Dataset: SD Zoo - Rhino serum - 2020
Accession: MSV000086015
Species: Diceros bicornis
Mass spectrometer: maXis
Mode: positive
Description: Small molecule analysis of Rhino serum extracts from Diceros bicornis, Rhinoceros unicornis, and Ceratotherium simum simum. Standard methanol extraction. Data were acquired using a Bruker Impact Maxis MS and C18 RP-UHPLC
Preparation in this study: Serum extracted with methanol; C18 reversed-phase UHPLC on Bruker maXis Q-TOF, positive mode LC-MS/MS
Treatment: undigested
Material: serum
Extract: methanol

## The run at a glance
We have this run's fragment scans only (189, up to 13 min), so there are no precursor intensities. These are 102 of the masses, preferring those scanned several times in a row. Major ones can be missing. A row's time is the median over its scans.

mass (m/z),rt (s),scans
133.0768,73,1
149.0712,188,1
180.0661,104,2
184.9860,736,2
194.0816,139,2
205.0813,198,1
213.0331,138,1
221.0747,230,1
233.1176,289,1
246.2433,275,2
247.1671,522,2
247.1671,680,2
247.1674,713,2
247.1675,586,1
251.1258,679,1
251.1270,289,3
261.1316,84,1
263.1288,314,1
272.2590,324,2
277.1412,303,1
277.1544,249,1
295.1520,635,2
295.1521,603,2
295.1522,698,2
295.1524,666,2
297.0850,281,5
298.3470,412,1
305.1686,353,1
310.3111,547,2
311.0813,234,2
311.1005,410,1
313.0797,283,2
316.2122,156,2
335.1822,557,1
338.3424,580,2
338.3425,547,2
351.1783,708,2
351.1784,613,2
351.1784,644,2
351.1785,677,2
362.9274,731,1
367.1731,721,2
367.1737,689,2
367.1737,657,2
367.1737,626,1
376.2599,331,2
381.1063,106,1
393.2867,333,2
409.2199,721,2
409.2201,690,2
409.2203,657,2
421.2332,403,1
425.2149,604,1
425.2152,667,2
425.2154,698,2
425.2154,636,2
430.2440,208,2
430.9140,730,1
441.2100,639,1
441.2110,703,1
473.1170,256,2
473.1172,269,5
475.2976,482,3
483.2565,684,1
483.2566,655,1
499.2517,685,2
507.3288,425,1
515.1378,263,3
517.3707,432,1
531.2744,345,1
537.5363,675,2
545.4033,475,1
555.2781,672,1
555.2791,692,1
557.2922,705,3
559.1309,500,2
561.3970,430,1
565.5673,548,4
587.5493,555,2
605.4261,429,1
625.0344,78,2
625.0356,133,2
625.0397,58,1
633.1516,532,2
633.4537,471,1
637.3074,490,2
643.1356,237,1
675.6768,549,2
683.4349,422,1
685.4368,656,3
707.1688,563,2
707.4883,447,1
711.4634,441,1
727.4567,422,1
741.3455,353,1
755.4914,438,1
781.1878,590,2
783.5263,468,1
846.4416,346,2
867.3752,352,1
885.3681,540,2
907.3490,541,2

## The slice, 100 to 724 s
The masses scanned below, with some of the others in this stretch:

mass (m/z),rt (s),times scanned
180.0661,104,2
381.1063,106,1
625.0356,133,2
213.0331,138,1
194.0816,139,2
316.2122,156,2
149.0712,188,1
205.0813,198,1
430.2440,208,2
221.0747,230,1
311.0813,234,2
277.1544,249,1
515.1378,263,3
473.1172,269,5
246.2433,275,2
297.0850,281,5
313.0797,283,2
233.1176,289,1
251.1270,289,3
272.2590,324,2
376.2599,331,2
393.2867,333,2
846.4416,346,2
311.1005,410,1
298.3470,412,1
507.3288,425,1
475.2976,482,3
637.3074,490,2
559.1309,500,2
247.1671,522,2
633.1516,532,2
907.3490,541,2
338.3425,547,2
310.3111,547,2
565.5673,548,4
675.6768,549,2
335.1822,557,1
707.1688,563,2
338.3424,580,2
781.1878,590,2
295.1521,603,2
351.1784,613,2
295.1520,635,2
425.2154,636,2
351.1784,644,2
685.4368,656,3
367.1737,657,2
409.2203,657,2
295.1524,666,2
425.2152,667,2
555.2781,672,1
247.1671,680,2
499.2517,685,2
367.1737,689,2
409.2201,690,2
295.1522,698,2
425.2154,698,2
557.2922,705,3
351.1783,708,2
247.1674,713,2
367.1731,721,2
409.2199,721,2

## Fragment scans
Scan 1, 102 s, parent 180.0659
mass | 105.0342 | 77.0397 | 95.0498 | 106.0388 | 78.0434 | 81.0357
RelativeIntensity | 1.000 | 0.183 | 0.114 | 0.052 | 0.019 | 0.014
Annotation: The ion is C9H10NO3+. Confidence 1.00.
Annotated peaks:
- 105.0342: C7H5O+ loss of C2H5NO2
- 95.0498: C6H7O+ loss of C3H3NO2
- 77.0397: C6H5+

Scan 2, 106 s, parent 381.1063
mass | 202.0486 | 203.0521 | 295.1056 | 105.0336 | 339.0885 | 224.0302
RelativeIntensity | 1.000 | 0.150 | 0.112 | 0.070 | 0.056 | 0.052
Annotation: The ion is C18H18N2NaO6+. Confidence 0.96.
Annotated peaks:
- 295.1056: C15H16N2NaO3+ loss of C3H2O3
- 202.0486: C9H9NNaO3+
- 105.0336: C7H5O+

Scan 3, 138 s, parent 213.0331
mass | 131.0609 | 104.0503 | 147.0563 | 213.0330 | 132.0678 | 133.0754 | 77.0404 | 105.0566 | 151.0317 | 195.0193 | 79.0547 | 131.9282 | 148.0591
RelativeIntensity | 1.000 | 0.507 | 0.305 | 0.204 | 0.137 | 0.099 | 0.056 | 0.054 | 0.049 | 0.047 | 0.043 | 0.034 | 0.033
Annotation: Likely formula C8H8N2O3S ([M+H]+, ion C8H9N2O3S+). Confidence 0.98.
Chance of each structure for C8H8N2O3S [M+H]+:
- 0.21 6-methyl-1H-benzimidazole-2-sulfonic acid, Cc1ccc2nc(S(=O)(=O)O)[nH]c2c1
- 0.07 4-methyl-1H-benzimidazole-2-sulfonic acid, Cc1cccc2[nH]c(S(=O)(=O)O)nc12
- 0.72 none of these
Annotated peaks:
- 213.0330: C8H9N2O3S+ (precursor)
- 151.0317: C7H7N2S+ loss of CH2O3
- 147.0563: C8H7N2O+ loss of H2O2S
- 133.0754: C8H9N2+ loss of SO3
- 132.0678: C8H8N2+•
- 131.0609: C8H7N2+ loss of H2O3S
- 104.0503: C7H6N+
- 79.0547: C6H7+

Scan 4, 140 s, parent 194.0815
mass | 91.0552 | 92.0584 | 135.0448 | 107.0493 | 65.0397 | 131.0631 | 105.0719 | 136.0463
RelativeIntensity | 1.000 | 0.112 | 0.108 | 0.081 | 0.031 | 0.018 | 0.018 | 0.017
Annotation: The ion is C10H12NO3+. Confidence 1.00.
Annotated peaks:
- 135.0448: C8H7O2+ loss of C2H5NO
- 107.0493: C7H7O+ loss of C3H5NO2
- 91.0552: C7H7+

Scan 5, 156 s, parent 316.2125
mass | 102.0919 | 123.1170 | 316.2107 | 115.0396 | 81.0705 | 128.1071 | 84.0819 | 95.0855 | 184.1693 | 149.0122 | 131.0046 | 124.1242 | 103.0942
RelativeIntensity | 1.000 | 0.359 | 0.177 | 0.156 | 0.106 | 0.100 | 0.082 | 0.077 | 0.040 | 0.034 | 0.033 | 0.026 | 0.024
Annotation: Likely formula C16H29NO5 ([M+H]+, ion C16H30NO5+). Confidence 0.91.
Chance of each structure for C16H29NO5 [M+H]+:
- 0.11 COC(=O)CCC(=O)OCCN1C(C)(C)CC(O)CC1(C)C
- 0.03 CC1(C)CC(OC(=O)CCCC(=O)O)CC(C)(C)N1CCO (in silico)
- 0.03 COC(=O)CCC(=O)OC1CC(C)(C)N(CCO)C(C)(C)C1 (in silico)
- 0.83 none of these
Annotated peaks:
- 316.2107: C16H30NO5+ (precursor)
- 128.1071: C7H14NO+
- 123.1170: C9H15+
- 115.0396: C5H7O3+
- 102.0919: C5H12NO+
- 95.0855: C7H11+
- 84.0819: C5H10N+
- 81.0705: C6H9+

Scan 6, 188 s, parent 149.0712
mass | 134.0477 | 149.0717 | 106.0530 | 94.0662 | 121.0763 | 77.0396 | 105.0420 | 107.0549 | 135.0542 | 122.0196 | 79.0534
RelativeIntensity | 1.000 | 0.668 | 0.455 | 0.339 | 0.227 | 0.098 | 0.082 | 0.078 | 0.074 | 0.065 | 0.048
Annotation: Likely formula C8H8N2O ([M+H]+, ion C8H9N2O+). Confidence 0.98.
Chance of each structure for C8H8N2O [M+H]+:
- 0.50 5-methyl-1,3-dihydrobenzimidazol-2-one, Cc1ccc2[nH]c(=O)[nH]c2c1
- 0.09 4-methyl-1,3-dihydrobenzimidazol-2-one, Cc1cccc2[nH]c(=O)[nH]c12
- 0.41 none of these
Annotated peaks:
- 149.0717: C8H9N2O+ (precursor)
- 134.0477: C7H6N2O+•
- 121.0763: C7H9N2+ loss of CO
- 106.0530: C6H6N2+•
- 94.0662: C6H8N+ loss of C2HNO
- 79.0534: C6H7+ loss of C2H2N2O
- 77.0396: C6H5+ loss of C2H4N2O

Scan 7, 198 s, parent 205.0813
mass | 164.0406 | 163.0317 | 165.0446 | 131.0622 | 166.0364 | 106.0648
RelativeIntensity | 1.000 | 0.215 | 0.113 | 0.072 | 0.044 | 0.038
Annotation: The ion is C11H13N2S+. Confidence 0.91.
Annotated peaks:
- 164.0406: C8H8N2S+•
- 163.0317: C8H7N2S+ loss of C3H6

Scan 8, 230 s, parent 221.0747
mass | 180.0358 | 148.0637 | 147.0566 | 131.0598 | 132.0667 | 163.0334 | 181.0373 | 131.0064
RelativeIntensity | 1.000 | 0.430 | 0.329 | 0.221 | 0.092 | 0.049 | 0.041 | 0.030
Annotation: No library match. No confident formula. Small ions: 131.0598 C8H7N2+.

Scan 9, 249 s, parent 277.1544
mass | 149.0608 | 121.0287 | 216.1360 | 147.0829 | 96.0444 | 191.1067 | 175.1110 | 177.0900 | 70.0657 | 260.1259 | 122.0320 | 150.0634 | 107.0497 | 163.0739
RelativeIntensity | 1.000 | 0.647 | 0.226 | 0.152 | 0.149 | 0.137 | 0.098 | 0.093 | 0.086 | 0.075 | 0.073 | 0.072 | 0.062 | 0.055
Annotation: Likely formula C15H20N2O3 ([M+H]+, ion C15H21N2O3+). Confidence 0.75.
Annotated peaks:
- 191.1067: C12H15O2+ loss of C3H6N2O
- 177.0900: C11H13O2+
- 175.1110: C12H15O+
- 149.0608: C9H9O2+
- 121.0287: C7H5O2+
- 107.0497: C7H7O+
- 96.0444: C5H6NO+
- 70.0657: C4H8N+

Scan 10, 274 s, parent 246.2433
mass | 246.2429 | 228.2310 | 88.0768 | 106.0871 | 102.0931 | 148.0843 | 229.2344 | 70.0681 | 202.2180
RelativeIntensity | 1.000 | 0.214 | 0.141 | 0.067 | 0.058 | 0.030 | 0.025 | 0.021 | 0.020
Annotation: The ion is C14H32NO2+. Confidence 1.00.
Annotated peaks:
- 246.2429: C14H32NO2+ (precursor)
- 228.2310: C14H30NO+ loss of H2O
- 202.2180: C12H28NO+ loss of C2H4O

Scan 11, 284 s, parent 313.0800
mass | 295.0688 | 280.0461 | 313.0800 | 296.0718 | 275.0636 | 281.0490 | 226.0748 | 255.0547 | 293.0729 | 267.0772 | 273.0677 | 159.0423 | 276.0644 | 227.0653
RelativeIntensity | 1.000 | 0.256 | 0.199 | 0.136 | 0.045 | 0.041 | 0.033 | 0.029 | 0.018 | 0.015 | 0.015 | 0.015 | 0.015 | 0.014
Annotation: [M+H]+ of C14H11F3N2O3, probably 5-Hydroxyflunixin, Cc1c(Nc2ncc(O)cc2C(=O)O)cccc1C(F)(F)F. Confidence 0.90.
Chance of each structure for C14H11F3N2O3 [M+H]+:
- 0.90 5-Hydroxyflunixin, Cc1c(Nc2ncc(O)cc2C(=O)O)cccc1C(F)(F)F
- 0.10 none of these
Annotated peaks:
- 313.0800: C14H12F3N2O3+ (precursor)
- 295.0688: C14H10F3N2O2+ loss of H2O
- 280.0461: C13H7F3N2O2+•

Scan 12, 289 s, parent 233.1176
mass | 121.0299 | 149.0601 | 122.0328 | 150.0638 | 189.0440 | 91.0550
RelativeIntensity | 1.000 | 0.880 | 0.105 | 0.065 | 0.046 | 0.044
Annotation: The ion is C14H17O3+. A better scan would help confirm this. Much of the strong signal is not assigned to this ion.

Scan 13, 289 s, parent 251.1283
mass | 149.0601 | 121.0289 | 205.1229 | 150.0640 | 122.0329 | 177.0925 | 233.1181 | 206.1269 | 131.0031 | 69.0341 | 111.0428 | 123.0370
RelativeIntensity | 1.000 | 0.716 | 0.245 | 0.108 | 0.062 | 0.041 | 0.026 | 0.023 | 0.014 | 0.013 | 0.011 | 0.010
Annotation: Likely formula C14H18O4 ([M+H]+, ion C14H19O4+). Confidence 0.98.
Annotated peaks:
- 205.1229: C13H17O2+ loss of CH2O2
- 149.0601: C9H9O2+
- 121.0289: C7H5O2+

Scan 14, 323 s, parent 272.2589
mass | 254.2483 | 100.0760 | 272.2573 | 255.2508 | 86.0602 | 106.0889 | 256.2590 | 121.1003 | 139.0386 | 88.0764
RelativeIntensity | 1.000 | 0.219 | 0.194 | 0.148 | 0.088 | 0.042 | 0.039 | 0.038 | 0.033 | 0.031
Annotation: Likely formula C16H33NO2 ([M+H]+, ion C16H34NO2+). Confidence 0.81.
Chance of each structure for C16H33NO2 [M+H]+:
- 0.11 CCCCCCCCCCCCN1CCOC(O)C1 (in silico)
- 0.89 none of these
Annotated peaks:
- 272.2573: C16H34NO2+ (precursor)
- 254.2483: C16H32NO+ loss of H2O
- 100.0760: C5H10NO+
- 86.0602: C4H8NO+

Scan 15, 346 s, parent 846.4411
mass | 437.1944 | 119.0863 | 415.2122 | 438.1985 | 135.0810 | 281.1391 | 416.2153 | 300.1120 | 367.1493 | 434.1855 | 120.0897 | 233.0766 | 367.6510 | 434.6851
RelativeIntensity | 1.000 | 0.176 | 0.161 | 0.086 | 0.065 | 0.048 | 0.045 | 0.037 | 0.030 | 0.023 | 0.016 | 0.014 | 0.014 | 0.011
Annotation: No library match. No confident formula. Small ions: 135.0810 C9H11O+, 119.0863 C9H11+.

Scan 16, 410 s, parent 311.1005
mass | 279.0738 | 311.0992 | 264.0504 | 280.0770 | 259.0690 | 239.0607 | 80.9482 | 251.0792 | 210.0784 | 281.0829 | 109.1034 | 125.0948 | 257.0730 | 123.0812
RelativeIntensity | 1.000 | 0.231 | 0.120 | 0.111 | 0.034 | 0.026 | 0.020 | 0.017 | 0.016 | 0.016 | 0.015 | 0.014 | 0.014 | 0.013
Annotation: [M+H]+ of C15H13F3N2O2; best candidate, uncertain: COC(=O)c1cccnc1Nc1cccc(C(F)(F)F)c1C. Confidence 0.70.
Chance of each structure for C15H13F3N2O2 [M+H]+:
- 0.70 COC(=O)c1cccnc1Nc1cccc(C(F)(F)F)c1C
- 0.30 none of these
Annotated peaks:
- 311.0992: C15H14F3N2O2+ (precursor)
- 279.0738: C14H10F3N2O+ loss of CH4O
- 264.0504: C13H7F3N2O+•

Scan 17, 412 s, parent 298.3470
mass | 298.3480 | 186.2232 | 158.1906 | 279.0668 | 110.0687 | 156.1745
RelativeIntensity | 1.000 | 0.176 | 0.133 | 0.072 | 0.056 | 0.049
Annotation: The ion is C20H44N+. A better scan would help confirm this.

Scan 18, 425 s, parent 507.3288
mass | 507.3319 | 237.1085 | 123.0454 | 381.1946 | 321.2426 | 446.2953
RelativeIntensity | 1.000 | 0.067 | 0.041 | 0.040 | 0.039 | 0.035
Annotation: Best ion formula, uncertain: C29H47O7+. A better scan would help confirm this.

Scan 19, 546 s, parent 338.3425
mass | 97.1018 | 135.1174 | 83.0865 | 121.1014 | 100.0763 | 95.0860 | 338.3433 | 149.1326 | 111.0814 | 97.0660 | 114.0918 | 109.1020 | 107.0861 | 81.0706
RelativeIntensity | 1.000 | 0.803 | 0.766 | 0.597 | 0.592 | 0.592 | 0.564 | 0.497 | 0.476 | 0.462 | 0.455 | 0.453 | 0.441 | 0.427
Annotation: The ion is C22H44NO+. Confidence 1.00.
Annotated peaks:
- 338.3433: C22H44NO+ (precursor)
- 149.1326: C11H17+
- 135.1174: C10H15+
- 121.1014: C9H13+
- 114.0918: C6H12NO+
- 111.0814: C7H11O+
- 109.1020: C8H13+
- 107.0861: C8H11+
- 100.0763: C5H10NO+
- 97.1018: C7H13+
- 97.0660: C6H9O+
- 95.0860: C7H11+
- 83.0865: C6H11+
- 81.0706: C6H9+

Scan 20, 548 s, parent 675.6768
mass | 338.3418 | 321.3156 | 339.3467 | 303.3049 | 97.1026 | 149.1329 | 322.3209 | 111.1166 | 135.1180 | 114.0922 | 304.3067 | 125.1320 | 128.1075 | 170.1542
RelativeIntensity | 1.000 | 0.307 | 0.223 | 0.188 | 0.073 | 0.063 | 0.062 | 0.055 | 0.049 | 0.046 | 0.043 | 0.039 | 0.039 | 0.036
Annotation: The ion is C44H87N2O2+. Confidence 1.00.
Annotated peaks:
- 338.3418: C22H44NO+
- 321.3156: C22H41O+
- 303.3049: C22H39+
- 149.1329: C11H17+
- 135.1180: C10H15+
- 114.0922: C6H12NO+
- 111.1166: C8H15+

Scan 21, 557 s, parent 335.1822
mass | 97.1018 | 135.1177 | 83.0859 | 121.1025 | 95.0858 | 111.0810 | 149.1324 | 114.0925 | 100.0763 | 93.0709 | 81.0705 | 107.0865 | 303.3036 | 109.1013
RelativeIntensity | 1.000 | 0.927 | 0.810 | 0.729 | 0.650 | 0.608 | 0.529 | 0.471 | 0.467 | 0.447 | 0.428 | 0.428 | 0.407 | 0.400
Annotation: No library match. Tentative formulas, best first: C14H27N2O7+, score 0.14. Small ions: 149.1324 C11H17+, 135.1177 C10H15+, 114.0925 C6H12NO+, 111.0810 C7H11O+, 109.1013 C8H13+, 107.0865 C8H11+, 100.0763 C5H10NO+, 97.1018 C7H13+, 95.0858 C7H11+, 93.0709 C7H9+, 83.0859 C6H11+, 81.0705 C6H9+.

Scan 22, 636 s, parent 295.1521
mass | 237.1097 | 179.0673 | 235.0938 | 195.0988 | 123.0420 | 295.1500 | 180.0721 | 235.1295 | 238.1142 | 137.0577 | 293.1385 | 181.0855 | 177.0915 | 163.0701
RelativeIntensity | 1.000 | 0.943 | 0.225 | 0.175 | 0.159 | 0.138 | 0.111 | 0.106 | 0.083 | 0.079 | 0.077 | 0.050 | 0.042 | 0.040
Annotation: Best ion formula, uncertain: C14H24NaO5+. Confidence 0.80.
Chance of each structure for C14H24O5 [M+Na]+:
- 0.16 1,2-bis[(4S)-2,2-dimethyl-1,3-dioxolan-4-yl]but-3-en-2-ol, C=CC(O)(CC1COC(C)(C)O1)C1COC(C)(C)O1
- 0.84 none of these
Annotated peaks:
- 295.1500: C14H24NaO5+ (precursor)
- 237.1097: C11H18NaO4+ loss of C3H6O
- 235.1295: C12H20NaO3+ loss of C2H4O2
- 235.0938: C11H16NaO4+ loss of C3H8O
- 195.0988: C9H16NaO3+
- 181.0855: C10H13O3+
- 179.0673: C8H12NaO3+
- 177.0915: C11H13O2+
- 137.0577: C6H10NaO2+
- 123.0420: C5H8NaO2+

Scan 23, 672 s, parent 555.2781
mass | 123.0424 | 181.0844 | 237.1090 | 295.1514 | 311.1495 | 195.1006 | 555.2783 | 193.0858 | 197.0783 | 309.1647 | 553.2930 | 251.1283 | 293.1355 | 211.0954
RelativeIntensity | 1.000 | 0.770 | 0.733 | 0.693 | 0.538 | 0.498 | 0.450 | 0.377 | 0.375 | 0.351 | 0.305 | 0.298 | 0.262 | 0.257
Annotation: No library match. Tentative formulas, best first: C26H44NaO11+, score 0.11.

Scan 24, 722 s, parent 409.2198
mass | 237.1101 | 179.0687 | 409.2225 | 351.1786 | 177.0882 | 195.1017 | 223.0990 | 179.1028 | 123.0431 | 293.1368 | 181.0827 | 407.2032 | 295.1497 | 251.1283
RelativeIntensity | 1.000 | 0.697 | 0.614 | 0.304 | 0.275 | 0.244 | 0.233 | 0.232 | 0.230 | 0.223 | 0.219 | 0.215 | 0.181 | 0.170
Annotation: Best ion formula, uncertain: C20H34NaO7+. The call may need more than this one scan. Confidence 0.69.
Annotated peaks:
- 409.2225: C20H34NaO7+ (precursor)
- 293.1368: C14H22NaO5+
- 251.1283: C14H19O4+
- 237.1101: C11H18NaO4+
- 195.1017: C11H15O3+
- 181.0827: C8H14NaO3+
- 179.0687: C8H12NaO3+
- 177.0882: C9H14NaO2+

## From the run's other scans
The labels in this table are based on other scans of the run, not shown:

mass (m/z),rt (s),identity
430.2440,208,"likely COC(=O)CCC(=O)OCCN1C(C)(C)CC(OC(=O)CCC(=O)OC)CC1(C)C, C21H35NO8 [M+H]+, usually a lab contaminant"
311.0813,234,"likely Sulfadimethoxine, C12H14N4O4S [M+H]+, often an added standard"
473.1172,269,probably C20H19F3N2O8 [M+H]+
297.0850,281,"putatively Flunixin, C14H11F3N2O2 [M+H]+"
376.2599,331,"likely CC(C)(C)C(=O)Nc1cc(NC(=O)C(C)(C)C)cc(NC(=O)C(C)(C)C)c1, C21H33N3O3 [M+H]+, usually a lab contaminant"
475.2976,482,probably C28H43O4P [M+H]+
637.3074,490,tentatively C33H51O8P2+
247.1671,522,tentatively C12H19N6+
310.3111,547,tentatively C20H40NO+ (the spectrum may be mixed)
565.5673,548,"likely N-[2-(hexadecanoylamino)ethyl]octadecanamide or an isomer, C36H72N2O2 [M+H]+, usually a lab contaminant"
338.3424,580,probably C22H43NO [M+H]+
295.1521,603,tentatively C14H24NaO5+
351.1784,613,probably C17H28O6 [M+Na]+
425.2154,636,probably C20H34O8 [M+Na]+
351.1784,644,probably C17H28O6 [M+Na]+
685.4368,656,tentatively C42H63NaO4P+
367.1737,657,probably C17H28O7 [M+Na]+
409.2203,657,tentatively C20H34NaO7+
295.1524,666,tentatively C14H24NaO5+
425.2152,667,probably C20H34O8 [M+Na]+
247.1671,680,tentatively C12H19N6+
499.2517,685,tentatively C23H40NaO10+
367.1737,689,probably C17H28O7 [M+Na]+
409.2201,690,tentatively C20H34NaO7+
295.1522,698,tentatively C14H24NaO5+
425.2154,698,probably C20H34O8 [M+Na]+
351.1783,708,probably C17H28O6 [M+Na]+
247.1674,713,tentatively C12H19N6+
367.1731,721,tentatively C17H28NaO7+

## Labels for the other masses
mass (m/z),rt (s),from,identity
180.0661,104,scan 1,C9H10NO3+
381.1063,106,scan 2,C18H18N2NaO6+
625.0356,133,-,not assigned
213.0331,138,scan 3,probably C8H8N2O3S [M+H]+
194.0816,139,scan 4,C10H12NO3+
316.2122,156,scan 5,probably C16H29NO5 [M+H]+
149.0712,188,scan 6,probably C8H8N2O [M+H]+
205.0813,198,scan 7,C11H13N2S+
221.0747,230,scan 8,not assigned
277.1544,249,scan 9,probably C15H20N2O3 [M+H]+
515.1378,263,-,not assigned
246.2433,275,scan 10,C14H32NO2+
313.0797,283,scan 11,"likely 5-Hydroxyflunixin, C14H11F3N2O3 [M+H]+"
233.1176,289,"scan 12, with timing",probably [M+H-H2O]+ of the molecule that gives 251.1270 (C14H18O4)
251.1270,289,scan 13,probably C14H18O4 [M+H]+
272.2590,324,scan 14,probably C16H33NO2 [M+H]+
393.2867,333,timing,"probably [M+NH4]+ of the molecule that gives 376.2599 (C21H33N3O3), usually a lab contaminant"
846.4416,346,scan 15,not assigned
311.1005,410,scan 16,"tentatively COC(=O)c1cccnc1Nc1cccc(C(F)(F)F)c1C, C15H13F3N2O2 [M+H]+"
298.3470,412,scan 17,probably C20H44N+
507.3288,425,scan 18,tentatively C29H47O7+
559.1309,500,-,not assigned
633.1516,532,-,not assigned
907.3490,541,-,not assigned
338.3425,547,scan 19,C22H44NO+
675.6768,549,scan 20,C44H87N2O2+
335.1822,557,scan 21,not assigned
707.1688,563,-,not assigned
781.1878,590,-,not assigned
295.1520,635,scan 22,tentatively C14H24NaO5+
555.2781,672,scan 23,not assigned
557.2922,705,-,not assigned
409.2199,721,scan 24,tentatively C20H34NaO7+

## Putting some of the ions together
- At 289 s, 2 masses probably come from one molecule, C14H18O4: 251.1270 [M+H]+ and 233.1176 [M+H-H2O]+.
- At 331 s, 2 masses probably come from one molecule, likely CC(C)(C)C(=O)Nc1cc(NC(=O)C(C)(C)C)cc(NC(=O)C(C)(C)C)c1 (C21H33N3O3), usually a lab contaminant: 376.2599 [M+H]+ and 393.2867 [M+NH4]+.